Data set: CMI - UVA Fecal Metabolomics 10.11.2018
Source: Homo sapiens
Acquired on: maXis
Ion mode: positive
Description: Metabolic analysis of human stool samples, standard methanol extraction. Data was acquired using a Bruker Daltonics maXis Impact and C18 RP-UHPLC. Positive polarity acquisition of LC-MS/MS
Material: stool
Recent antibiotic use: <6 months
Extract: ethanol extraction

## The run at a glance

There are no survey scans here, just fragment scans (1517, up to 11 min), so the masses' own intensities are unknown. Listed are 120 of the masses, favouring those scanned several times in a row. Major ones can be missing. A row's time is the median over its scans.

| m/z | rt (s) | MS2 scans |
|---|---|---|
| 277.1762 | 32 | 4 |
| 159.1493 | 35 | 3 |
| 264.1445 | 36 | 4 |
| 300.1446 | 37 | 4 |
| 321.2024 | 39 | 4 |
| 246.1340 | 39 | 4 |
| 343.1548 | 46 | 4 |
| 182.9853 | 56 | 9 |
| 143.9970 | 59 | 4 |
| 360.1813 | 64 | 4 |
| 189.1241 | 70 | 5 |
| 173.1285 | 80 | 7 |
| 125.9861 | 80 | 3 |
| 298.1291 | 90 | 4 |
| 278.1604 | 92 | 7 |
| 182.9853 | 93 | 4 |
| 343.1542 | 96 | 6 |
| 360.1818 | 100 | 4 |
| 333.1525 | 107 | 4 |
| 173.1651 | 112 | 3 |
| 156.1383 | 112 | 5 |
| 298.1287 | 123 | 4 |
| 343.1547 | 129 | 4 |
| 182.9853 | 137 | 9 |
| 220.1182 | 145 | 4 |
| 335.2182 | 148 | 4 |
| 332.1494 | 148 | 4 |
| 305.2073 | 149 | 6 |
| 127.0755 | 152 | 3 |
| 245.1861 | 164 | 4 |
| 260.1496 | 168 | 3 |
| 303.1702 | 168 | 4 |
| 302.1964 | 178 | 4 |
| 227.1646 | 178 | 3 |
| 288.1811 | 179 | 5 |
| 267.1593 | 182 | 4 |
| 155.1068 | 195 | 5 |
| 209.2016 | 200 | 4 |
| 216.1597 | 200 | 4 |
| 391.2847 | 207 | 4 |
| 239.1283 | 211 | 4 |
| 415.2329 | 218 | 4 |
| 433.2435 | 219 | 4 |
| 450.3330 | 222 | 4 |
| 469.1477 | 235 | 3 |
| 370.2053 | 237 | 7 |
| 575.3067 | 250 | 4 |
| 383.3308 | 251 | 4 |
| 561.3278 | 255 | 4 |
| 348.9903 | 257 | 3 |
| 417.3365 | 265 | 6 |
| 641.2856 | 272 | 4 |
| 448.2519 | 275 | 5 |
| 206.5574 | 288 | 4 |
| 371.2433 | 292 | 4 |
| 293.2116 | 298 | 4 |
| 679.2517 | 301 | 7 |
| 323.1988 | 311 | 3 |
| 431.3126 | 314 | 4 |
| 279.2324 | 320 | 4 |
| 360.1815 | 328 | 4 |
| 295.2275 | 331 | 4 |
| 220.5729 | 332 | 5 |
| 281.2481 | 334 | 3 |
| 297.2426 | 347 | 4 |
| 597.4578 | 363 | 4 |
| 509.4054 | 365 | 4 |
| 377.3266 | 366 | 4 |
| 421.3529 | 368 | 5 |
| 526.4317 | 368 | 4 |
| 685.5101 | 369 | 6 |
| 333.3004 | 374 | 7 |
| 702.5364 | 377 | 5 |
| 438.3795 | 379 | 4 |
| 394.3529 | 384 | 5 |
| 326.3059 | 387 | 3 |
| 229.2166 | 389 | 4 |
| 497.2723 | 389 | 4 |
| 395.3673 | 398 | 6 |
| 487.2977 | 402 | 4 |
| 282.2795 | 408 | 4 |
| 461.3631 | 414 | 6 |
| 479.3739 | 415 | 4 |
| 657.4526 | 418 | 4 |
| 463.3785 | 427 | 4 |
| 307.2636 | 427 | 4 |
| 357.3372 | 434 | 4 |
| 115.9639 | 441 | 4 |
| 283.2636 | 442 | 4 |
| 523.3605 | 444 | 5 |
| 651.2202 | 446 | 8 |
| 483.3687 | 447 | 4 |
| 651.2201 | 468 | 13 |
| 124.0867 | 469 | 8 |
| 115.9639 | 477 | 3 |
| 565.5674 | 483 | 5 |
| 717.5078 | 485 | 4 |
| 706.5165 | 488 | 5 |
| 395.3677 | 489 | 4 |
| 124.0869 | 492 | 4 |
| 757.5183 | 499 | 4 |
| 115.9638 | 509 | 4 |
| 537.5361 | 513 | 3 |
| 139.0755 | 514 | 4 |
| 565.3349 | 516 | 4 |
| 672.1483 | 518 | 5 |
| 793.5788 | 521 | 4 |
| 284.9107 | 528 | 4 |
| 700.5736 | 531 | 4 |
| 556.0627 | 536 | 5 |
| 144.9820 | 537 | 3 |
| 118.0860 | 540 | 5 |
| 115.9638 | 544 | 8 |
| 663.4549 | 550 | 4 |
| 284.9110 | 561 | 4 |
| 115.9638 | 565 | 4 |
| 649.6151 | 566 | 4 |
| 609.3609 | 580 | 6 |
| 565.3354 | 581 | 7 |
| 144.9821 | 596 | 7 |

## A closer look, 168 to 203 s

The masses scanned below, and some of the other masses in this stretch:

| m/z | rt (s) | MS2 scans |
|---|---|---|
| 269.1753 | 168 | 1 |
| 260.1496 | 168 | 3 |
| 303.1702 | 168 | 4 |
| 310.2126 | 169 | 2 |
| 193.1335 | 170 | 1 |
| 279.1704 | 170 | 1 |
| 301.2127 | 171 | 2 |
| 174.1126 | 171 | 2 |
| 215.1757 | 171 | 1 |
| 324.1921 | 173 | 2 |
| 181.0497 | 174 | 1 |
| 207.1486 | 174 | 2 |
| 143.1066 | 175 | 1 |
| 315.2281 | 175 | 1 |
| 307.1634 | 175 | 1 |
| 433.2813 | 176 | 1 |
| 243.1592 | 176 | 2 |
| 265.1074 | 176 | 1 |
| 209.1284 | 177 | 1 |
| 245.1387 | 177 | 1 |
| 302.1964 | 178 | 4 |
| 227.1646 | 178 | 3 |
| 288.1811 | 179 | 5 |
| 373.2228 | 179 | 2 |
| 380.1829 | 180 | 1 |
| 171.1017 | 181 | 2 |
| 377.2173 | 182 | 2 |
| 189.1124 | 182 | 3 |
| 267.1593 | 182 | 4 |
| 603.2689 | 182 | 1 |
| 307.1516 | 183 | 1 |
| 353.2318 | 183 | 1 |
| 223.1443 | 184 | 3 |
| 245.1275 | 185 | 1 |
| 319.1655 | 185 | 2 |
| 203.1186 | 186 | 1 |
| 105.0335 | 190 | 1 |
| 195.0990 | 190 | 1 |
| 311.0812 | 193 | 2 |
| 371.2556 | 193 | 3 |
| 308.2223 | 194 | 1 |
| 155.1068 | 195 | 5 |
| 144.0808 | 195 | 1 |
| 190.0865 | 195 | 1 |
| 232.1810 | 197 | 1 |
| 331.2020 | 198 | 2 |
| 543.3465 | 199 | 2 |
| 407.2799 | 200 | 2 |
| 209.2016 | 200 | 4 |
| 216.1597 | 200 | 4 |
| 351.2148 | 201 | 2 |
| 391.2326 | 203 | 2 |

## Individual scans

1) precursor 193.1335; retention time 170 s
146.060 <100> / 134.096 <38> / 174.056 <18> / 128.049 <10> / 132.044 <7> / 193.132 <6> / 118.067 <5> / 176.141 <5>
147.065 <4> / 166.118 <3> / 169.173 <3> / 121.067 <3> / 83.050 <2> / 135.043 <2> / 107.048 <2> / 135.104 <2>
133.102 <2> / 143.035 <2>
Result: Ion formula probably C11H17N2O+. This ion alone may not settle the call. Some main peaks are unassigned, so the spectrum may be mixed.

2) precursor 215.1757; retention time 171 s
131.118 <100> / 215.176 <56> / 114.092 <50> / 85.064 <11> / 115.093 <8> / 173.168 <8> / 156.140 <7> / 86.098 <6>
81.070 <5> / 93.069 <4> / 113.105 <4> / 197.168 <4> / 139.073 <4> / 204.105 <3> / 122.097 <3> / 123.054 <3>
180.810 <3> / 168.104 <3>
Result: Ion formula probably C11H23N2O2+. This scan alone may not settle the call. Estimated probability 0.81.
Annotated peaks:
81.070 C6H9+ (C5H14N2O2 lost)
85.064 C5H9O+ (C6H14N2O lost)
114.092 C6H12NO+ (C5H11NO lost)
131.118 C6H15N2O+ (C5H8O lost)
215.176 precursor

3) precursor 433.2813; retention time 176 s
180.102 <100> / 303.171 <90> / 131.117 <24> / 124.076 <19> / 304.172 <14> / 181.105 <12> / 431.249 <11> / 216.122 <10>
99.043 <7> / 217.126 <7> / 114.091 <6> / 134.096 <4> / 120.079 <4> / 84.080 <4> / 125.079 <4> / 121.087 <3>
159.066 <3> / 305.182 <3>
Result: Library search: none. No confident formula. Small ions: 124.076 C7H10NO+, 114.091 C6H12NO+.

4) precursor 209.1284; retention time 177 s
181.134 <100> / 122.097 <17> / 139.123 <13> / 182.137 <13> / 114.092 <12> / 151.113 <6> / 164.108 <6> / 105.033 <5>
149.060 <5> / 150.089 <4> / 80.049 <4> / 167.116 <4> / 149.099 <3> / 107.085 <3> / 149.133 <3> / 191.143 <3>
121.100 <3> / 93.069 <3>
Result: The ion is C11H17N2O2+. Estimated probability 0.93.
Annotated peaks:
80.049 C5H6N+ (C6H11NO2 lost)
105.033 C7H5O+ (C4H12N2O lost)
114.092 C6H12NO+ (C5H5NO lost)
122.097 C8H12N+ (C3H5NO2 lost)
139.123 C8H15N2+ (C3H2O2 lost)
149.060 C9H9O2+ (C2H8N2 lost)
181.134 C10H17N2O+ (CO lost)

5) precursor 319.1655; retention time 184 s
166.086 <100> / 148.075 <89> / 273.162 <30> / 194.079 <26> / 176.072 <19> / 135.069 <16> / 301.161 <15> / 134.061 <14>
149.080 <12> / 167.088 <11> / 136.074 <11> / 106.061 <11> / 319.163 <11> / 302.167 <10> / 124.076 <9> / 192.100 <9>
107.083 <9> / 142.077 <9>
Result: Ion C17H23N2O4+, likely [M+H]+ of C17H22N2O4; structure open. This scan alone may not settle the call. Estimated probability 0.76.
Structure candidates for C17H22N2O4 [M+H]+, most likely first:
CCc1c(Cc2[nH]c(C(=O)O)c(C)c2CC)[nH]c(C(=O)O)c1C 0.17
not listed 0.83
Annotated peaks:
124.076 C7H10NO+ (C10H13NO3 lost)
148.075 C9H10NO+ (C8H13NO3 lost)
166.086 C9H12NO2+ (C8H11NO2 lost)
319.163 precursor

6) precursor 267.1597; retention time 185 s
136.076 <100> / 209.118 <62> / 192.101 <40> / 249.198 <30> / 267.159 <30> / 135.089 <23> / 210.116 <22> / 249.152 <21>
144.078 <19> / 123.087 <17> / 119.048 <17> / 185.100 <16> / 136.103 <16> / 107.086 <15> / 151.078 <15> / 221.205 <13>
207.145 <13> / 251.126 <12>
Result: Ion formula probably C15H23O4+. This scan alone may not settle the call. Some main peaks are unassigned, so the spectrum may be mixed.

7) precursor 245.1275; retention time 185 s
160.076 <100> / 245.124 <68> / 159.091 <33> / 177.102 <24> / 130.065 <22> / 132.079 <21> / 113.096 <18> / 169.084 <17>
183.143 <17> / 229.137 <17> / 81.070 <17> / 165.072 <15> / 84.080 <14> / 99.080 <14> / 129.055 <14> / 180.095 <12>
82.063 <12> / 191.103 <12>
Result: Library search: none. No confident formula. Small ions: 159.091 C10H11N2+, 130.065 C9H8N+, 81.070 C6H9+.

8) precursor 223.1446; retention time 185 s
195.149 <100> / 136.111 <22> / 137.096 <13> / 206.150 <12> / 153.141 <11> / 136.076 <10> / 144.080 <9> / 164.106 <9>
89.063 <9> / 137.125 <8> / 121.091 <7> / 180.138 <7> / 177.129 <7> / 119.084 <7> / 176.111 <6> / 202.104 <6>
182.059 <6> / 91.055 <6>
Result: Ion formula probably C12H19N2O2+. Estimated probability 0.79.
Annotated peaks:
91.055 C7H7+ (C5H12N2O2 lost)
136.076 C8H10NO+ (C4H9NO lost)
137.096 C9H13O+ (C3H6N2O lost)
144.080 C10H10N+
164.106 C10H14NO+ (C2H5NO lost)
180.138 C11H18NO+ (HNCO lost)
195.149 C11H19N2O+ (CO lost)

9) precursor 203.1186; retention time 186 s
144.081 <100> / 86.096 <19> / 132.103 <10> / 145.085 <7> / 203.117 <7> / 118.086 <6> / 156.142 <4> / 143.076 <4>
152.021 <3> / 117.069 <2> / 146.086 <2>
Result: Ion formula probably C12H15N2O+. This spectrum alone may not be enough to confirm it. Estimated probability 0.77.
Structure candidates for C12H14N2O [M+H]+, most likely first:
N-Acetyltryptamine, CC(=O)NCCc1c[nH]c2ccccc12 0.14
not listed 0.86
Annotated peaks:
144.081 C10H10N+ (C2H5NO lost)
203.117 precursor

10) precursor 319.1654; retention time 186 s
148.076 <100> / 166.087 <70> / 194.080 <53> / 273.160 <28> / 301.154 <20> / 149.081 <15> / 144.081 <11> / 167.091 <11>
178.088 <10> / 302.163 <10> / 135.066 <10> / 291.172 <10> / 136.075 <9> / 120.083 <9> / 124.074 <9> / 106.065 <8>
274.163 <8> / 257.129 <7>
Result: Ion C17H23N2O4+, likely [M+H]+ of C17H22N2O4; structure open. Estimated probability 0.92.
Annotated peaks:
106.065 C7H8N+
136.075 C8H10NO+ (C9H13NO3 lost)
144.081 C10H10N+ (C7H13NO4 lost)
148.076 C9H10NO+ (C8H13NO3 lost)
166.087 C9H12NO2+ (C8H11NO2 lost)
194.080 C10H12NO3+ (C7H11NO lost)
257.129 C15H17N2O2+ (C2H6O2 lost)
273.160 C16H21N2O2+ (CH2O2 lost)
301.154 C17H21N2O3+ (H2O lost)
302.163 C17H22N2O3+•

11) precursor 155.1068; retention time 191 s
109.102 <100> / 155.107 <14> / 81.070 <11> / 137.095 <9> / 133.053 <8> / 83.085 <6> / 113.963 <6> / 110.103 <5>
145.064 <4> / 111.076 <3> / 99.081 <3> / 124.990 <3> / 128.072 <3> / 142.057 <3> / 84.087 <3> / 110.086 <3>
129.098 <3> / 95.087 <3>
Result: Ion C9H15O2+, likely [M+H]+ of C9H14O2; structure open. This scan alone may not settle the call. Estimated probability 0.85.
Annotated peaks:
81.070 C6H9+ (C3H6O2 lost)
83.085 C6H11+ (C3H4O2 lost)
109.102 C8H13+ (CH2O2 lost)
137.095 C9H13O+ (H2O lost)
155.107 precursor

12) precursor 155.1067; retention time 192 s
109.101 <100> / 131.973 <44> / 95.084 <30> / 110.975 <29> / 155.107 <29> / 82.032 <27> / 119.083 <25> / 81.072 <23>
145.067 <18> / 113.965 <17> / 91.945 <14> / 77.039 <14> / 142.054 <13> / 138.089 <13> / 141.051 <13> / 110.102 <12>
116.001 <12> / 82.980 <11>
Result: Ion formula probably C9H15O2+. Some main peaks are unassigned, so the spectrum may be mixed.

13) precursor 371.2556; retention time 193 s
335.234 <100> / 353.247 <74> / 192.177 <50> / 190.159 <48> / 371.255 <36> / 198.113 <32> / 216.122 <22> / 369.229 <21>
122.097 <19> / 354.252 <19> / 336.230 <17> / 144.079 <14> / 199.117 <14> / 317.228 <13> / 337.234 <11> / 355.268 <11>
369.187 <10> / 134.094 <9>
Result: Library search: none. No confident formula. Mass differences fit 2 H2O to 335.234.

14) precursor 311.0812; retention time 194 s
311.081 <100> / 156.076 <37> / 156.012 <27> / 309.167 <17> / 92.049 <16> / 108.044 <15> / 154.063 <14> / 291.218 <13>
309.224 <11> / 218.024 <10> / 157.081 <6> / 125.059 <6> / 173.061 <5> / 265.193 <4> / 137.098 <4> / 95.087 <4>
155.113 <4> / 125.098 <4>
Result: [M+H]+ of C12H14N4O4S; best candidate, uncertain: Sulfadimethoxine, COc1cc(NS(=O)(=O)c2ccc(N)cc2)nc(OC)n1. Estimated probability 0.56.
Structure candidates for C12H14N4O4S [M+H]+, most likely first:
Sulfadimethoxine, COc1cc(NS(=O)(=O)c2ccc(N)cc2)nc(OC)n1 0.56
Sulfadoxine, COc1ncnc(NS(=O)(=O)c2ccc(N)cc2)c1OC 0.30
sulphamoprine, COc1cc(OC)nc(NS(=O)(=O)c2ccc(N)cc2)n1 0.04
not listed 0.10
Annotated peaks:
92.049 C6H6N+
108.044 C6H6NO+
125.059 C7H9O2+ (C5H6N4O2S lost)
154.063 C8H10O3+•
156.076 C6H10N3O2+ (C6H5NO2S lost)
218.024 C6H8N3O4S+ (C6H7N lost)
311.081 precursor

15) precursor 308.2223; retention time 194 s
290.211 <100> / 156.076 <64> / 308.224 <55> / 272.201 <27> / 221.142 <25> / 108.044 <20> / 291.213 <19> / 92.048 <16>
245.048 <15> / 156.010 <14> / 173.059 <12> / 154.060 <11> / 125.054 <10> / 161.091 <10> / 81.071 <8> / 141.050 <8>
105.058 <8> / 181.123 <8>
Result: Ion C18H30NO3+, likely [M+H]+ of C18H29NO3; structure open. Estimated probability 0.94.
Annotated peaks:
108.044 C6H6NO+
221.142 C13H19NO2+•
272.201 C18H26NO+ (2 H2O lost)
290.211 C18H28NO2+ (H2O lost)
308.224 precursor

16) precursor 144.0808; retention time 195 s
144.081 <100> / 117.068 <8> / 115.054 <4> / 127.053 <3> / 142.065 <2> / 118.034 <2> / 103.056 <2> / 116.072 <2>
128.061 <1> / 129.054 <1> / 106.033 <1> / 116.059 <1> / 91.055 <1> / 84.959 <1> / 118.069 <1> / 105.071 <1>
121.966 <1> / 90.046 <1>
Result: The ion is C10H10N+.

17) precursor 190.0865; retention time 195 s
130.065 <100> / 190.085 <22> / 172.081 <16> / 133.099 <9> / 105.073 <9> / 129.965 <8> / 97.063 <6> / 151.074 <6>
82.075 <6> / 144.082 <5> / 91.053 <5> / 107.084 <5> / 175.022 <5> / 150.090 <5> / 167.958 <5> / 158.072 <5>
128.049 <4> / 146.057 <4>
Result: Ion C11H12NO2+, likely [M+H]+ of C11H11NO2; structure open. Estimated probability 0.90.
Structure candidates for C11H11NO2 [M+H]+, most likely first:
Indole-3-propionic acid, O=C(O)CCc1c[nH]c2ccccc12 0.26
not listed 0.74
Annotated peaks:
128.049 C9H6N+ (C2H6O2 lost)
130.065 C9H8N+ (C2H4O2 lost)
151.074 C9H11O2+ (C2HN lost)
190.085 precursor

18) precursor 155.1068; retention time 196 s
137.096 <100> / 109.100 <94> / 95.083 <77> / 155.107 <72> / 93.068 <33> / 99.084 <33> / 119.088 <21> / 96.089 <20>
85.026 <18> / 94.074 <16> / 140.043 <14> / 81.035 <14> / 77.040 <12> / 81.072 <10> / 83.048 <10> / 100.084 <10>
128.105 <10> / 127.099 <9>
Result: The ion is C9H15O2+. This scan alone may not settle the call.

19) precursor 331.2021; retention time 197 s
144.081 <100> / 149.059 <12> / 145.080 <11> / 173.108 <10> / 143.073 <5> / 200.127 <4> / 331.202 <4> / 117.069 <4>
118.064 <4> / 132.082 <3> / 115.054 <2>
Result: Ion C19H27N2O3+, likely [M+H]+ of C19H26N2O3; structure open. Estimated probability 0.83.
Annotated peaks:
144.081 C10H10N+ (C9H17NO3 lost)
149.059 C9H9O2+ (C10H18N2O lost)
173.108 C11H13N2+ (C8H14O3 lost)
200.127 C10H18NO3+ (C9H9N lost)
331.202 precursor

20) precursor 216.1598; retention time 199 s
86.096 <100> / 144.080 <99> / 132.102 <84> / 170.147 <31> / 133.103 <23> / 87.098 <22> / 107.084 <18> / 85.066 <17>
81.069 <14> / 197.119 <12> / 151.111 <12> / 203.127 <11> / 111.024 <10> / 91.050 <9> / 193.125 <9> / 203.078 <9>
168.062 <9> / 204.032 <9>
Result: Ion C11H22NO3+, likely [M+H]+ of C11H21NO3; structure open.

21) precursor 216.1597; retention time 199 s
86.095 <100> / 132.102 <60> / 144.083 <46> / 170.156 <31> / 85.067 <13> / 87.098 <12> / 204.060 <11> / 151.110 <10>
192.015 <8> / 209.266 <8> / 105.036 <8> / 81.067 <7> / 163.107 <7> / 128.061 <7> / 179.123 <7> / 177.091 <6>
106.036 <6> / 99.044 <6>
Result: Ion C11H22NO3+, likely [M+H]+ of C11H21NO3; structure open. Estimated probability 0.81.
Annotated peaks:
86.095 C5H12N+ (C6H10O3 lost)
99.044 C5H7O2+ (C6H15NO lost)
132.102 C6H14NO2+ (C5H8O lost)

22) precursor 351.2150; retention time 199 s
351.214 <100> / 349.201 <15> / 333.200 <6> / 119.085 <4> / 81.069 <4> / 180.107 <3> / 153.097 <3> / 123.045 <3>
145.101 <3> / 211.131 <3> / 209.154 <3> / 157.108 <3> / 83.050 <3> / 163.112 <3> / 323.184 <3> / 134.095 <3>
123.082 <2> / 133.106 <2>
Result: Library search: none. No confident formula. Mass differences fit C2H4 to 323.184. Small ions: 145.101 C11H13+, 81.069 C6H9+.

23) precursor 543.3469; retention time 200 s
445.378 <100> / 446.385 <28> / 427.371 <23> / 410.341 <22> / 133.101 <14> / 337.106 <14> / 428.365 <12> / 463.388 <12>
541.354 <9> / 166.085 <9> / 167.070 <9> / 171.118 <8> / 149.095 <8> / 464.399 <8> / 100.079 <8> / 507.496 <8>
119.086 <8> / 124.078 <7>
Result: Ion formula probably C28H51N2O6S+. Estimated probability 0.50.
Annotated peaks:
119.086 C9H11+
133.101 C10H13+
149.095 C10H13O+
167.070 C9H11O3+
427.371 C25H51N2OS+ (C3O5 lost)
445.378 C28H49N2O2+ (H2O4S lost)

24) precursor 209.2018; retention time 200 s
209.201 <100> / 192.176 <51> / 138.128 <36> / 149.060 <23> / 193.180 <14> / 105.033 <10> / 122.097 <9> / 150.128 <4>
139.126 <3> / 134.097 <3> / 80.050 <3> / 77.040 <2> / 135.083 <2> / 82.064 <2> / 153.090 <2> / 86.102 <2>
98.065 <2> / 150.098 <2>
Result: Ion formula probably C13H25N2+. This scan alone may not settle the call.

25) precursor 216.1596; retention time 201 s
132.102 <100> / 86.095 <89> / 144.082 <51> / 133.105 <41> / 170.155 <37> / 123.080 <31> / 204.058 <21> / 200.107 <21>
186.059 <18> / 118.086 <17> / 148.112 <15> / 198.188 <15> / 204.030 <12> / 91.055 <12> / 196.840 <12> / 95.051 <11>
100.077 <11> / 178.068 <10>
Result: Ion C11H22NO3+, likely [M+H]+ of C11H21NO3; structure open.

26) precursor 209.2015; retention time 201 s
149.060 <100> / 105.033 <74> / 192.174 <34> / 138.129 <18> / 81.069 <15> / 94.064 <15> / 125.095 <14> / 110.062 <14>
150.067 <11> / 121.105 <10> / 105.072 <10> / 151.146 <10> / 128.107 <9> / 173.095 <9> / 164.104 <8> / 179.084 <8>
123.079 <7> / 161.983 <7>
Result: Ion formula probably C13H25N2+. Some main peaks are unassigned, so the spectrum may be mixed.

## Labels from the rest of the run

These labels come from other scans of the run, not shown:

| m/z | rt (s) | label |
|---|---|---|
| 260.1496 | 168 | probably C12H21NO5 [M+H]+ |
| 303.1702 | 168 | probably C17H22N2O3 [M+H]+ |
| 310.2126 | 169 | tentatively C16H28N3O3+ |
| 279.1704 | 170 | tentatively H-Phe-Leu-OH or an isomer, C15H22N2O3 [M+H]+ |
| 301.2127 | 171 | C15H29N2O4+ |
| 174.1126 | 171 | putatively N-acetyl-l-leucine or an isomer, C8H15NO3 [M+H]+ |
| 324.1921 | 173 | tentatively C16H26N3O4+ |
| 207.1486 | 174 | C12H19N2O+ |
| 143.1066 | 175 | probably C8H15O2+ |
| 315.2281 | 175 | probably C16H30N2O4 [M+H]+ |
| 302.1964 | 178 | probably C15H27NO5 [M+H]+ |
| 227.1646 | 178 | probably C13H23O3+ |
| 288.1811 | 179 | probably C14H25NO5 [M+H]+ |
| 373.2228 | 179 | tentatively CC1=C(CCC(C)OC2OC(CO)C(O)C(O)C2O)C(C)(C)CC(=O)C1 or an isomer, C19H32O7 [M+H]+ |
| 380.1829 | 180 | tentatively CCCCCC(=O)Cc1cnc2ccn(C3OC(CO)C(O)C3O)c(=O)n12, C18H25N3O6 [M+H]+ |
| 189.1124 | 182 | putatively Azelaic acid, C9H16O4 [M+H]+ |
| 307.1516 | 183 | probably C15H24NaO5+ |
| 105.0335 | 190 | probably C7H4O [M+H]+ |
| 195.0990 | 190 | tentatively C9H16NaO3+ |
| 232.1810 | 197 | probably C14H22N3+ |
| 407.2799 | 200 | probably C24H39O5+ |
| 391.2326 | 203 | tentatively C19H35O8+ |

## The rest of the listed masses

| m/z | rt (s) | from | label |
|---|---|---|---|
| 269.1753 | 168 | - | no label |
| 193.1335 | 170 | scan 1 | tentatively C11H17N2O+ (the spectrum may be mixed) |
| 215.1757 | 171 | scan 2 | tentatively C11H23N2O2+ |
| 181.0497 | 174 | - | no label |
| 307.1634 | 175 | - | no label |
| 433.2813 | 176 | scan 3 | no label |
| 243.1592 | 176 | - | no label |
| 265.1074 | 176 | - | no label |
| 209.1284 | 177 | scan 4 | C11H17N2O2+ |
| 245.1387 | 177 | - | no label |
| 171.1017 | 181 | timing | probably [M+H-H2O]+ of the molecule that gives 189.1124 (putatively Azelaic acid) |
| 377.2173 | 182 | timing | probably [2M+H]+ of the molecule that gives 189.1124 (putatively Azelaic acid) |
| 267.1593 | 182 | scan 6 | tentatively C15H23O4+ (the spectrum may be mixed) |
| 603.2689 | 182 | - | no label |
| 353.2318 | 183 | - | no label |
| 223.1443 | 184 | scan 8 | tentatively C12H19N2O2+ |
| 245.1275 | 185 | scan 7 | no label |
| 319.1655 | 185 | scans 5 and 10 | probably C17H22N2O4 [M+H]+ |
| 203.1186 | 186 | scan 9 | tentatively C12H15N2O+ |
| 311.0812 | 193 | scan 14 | tentatively Sulfadimethoxine, C12H14N4O4S [M+H]+, often an added standard |
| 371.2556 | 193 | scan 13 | no label |
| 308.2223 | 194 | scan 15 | probably C18H29NO3 [M+H]+ |
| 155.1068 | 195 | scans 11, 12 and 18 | probably C9H14O2 [M+H]+ |
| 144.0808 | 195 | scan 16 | probably C10H10N+ |
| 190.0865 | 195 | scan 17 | probably C11H11NO2 [M+H]+ |
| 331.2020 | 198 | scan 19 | probably C19H26N2O3 [M+H]+ |
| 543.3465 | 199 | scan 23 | tentatively C28H51N2O6S+ |
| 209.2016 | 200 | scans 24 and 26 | tentatively C13H25N2+ |
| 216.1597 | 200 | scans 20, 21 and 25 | probably C11H21NO3 [M+H]+ |
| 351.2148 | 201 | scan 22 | no label |

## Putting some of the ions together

- At 182 s, 3 masses probably come from one molecule, putatively Azelaic acid (C9H16O4): 189.1124 [M+H]+, 171.1017 [M+H-H2O]+ and 377.2173 [2M+H]+.